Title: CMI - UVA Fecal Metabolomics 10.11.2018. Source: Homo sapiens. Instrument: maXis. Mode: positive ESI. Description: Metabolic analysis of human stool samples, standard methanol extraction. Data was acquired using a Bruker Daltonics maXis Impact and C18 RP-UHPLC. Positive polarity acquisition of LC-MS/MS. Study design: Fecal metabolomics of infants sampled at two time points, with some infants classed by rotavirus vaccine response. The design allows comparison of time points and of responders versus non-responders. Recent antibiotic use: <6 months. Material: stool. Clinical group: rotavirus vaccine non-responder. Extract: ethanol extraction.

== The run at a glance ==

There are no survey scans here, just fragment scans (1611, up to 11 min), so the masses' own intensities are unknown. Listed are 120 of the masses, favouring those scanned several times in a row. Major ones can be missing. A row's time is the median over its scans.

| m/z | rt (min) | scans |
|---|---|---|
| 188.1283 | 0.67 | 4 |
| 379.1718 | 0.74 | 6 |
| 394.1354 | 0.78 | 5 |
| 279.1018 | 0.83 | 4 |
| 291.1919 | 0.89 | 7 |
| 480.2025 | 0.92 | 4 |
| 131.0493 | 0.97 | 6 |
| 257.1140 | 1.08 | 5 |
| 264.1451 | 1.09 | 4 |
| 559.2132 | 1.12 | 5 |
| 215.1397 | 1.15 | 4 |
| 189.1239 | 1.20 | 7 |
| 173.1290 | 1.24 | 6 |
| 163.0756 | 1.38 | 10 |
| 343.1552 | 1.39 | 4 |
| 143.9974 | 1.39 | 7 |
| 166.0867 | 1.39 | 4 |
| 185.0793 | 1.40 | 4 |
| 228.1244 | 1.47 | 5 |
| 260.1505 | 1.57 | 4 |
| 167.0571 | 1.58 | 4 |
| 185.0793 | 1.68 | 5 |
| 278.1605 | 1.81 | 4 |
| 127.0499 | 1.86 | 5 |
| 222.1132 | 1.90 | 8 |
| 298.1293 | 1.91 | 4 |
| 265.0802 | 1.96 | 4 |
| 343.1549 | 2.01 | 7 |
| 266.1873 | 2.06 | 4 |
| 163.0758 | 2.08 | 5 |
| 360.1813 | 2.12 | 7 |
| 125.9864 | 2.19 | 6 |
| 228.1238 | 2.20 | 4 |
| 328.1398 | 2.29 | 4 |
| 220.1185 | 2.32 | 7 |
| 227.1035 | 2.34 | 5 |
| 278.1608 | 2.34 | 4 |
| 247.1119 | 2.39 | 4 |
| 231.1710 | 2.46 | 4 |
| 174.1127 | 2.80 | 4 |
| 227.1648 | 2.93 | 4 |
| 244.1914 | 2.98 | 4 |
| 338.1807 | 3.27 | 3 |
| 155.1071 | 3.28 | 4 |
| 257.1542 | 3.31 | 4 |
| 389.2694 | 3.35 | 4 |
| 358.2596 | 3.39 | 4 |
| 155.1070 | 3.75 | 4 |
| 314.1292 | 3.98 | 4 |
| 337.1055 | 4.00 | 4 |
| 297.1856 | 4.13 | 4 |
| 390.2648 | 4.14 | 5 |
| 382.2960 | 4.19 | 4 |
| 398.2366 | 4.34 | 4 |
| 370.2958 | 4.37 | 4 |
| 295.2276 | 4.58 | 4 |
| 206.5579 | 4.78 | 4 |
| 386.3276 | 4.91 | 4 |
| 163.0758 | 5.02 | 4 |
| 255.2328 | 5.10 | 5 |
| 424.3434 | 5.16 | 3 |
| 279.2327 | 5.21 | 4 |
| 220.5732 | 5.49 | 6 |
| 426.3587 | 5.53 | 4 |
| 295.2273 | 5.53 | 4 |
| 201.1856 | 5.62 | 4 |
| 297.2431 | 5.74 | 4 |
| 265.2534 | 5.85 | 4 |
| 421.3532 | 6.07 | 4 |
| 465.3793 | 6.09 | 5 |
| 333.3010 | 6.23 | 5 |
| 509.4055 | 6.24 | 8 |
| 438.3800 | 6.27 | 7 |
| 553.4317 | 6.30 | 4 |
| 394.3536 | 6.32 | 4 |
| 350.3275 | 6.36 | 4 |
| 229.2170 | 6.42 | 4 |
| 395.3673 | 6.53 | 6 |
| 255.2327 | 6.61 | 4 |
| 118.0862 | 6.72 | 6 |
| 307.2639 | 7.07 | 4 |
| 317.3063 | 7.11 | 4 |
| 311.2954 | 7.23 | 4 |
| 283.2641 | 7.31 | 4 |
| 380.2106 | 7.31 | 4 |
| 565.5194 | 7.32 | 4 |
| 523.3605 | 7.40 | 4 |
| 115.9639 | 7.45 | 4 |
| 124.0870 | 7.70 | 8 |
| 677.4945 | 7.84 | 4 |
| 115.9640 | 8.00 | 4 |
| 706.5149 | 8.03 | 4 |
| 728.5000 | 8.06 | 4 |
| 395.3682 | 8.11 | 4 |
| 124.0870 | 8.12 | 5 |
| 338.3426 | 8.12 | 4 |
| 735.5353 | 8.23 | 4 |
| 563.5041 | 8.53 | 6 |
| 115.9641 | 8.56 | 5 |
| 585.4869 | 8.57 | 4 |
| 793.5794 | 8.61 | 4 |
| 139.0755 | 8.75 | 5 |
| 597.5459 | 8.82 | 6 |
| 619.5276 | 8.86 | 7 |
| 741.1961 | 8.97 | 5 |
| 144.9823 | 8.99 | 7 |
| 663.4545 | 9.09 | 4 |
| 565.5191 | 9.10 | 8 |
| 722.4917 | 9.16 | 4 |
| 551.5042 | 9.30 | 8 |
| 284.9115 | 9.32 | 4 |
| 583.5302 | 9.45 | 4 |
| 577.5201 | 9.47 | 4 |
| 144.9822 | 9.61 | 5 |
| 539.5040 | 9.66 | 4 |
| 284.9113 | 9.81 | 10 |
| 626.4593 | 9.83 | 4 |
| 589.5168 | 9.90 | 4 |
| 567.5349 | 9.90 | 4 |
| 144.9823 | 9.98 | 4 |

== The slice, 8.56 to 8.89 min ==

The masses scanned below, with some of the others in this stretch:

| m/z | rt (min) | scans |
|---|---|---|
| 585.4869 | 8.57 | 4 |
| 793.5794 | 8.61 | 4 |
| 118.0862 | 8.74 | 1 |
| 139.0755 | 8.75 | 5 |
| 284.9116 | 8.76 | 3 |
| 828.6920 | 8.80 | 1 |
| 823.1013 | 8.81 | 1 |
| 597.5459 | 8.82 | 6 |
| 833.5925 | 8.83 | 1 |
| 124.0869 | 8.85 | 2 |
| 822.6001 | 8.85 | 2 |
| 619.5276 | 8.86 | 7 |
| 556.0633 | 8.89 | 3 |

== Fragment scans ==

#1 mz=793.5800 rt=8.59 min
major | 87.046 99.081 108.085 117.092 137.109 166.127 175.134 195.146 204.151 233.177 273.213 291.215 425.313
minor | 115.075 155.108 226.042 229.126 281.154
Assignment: By mass alone: 99.081 C6H11O+.

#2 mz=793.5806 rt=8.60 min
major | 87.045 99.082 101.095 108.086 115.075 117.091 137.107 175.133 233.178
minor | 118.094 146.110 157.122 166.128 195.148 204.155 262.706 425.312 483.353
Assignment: By mass alone: 157.122 C9H17O2+, 87.045 C4H7O2+.

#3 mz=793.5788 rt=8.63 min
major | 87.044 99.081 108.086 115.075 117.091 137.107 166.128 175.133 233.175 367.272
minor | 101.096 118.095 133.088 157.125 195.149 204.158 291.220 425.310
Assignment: By mass alone: 137.107 C8H13N2+, 101.096 C6H13O+, 99.081 C6H11O+, 87.044 C4H7O2+.

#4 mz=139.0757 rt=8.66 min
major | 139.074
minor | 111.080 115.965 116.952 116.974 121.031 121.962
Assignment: C8H11O2+; most likely C8H10O2 as [M+H]+. No structure assigned.

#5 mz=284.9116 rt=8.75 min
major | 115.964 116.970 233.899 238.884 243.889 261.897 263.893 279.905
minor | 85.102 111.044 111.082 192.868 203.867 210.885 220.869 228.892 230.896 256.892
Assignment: Likely inorganic or metal-containing ion. (p = 0.65)

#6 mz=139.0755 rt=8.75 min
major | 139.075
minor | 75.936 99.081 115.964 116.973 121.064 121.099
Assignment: C8H11O2+; most likely C8H10O2 as [M+H]+. No structure assigned.

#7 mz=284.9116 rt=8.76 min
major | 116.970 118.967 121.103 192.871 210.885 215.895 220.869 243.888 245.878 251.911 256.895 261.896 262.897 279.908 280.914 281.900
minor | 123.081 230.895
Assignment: Likely inorganic or metal-containing ion. (p = 0.65)

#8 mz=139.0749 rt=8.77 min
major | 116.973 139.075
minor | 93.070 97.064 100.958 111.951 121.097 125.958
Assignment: Losses from the precursor: C2H2O to 97.064. By mass alone: 93.070 C7H9+.

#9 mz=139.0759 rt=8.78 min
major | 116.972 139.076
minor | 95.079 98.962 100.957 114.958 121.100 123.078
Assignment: Ion formula probably C8H11O2+.

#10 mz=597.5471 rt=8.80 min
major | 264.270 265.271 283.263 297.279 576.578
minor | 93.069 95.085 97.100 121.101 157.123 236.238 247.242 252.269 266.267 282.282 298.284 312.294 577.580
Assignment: Ion formula probably C37H73O5+. This scan alone may not settle the call. Some main peaks are unassigned, so the spectrum may be mixed.

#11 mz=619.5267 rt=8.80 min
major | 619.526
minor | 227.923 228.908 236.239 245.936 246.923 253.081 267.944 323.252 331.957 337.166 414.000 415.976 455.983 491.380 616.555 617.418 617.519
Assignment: Ion formula probably C37H72NaO5+. Another ion of the same compound would help confirm this.

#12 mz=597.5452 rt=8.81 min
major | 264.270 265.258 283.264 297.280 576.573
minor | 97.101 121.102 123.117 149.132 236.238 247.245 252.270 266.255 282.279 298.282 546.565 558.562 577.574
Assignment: Ion formula probably C37H73O5+. This scan alone may not settle the call. Some main peaks are unassigned, so the spectrum may be mixed.

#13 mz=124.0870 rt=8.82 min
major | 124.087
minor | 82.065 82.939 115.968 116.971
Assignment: Ion formula probably C6H10N3+.

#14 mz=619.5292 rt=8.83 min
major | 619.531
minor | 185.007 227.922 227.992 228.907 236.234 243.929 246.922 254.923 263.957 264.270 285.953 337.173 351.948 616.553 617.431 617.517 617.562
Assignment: Ion formula probably C37H72NaO5+. Another ion of the same compound would help confirm this.

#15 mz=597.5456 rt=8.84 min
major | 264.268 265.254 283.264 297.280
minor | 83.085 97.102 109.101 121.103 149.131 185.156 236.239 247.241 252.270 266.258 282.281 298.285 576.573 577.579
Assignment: Ion formula probably C37H73O5+. This scan alone may not settle the call.

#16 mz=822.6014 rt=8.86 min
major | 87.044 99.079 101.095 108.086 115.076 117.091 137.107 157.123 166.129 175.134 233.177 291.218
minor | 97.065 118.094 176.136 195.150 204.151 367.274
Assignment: By mass alone: 137.107 C8H13N2+, 117.091 C6H13O2+, 115.076 C6H11O2+, 97.065 C6H9O+, 87.044 C4H7O2+.

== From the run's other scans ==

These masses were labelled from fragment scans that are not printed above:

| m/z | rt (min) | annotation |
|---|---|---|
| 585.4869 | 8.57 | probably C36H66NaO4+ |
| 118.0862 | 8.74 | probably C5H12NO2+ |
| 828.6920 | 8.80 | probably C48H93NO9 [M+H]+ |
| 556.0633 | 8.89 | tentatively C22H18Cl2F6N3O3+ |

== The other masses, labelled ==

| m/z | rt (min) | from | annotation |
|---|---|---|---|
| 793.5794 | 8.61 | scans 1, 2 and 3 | unknown |
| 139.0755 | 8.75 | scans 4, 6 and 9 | probably C8H10O2 [M+H]+ |
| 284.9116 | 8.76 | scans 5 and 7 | probably an inorganic or metal-containing ion |
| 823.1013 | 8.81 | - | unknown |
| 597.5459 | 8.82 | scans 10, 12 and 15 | tentatively C37H73O5+ (the spectrum may be mixed) |
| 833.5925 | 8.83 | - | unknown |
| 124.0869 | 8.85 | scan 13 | tentatively C6H10N3+ |
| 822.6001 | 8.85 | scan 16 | unknown |
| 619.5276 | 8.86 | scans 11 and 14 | tentatively C37H72NaO5+ |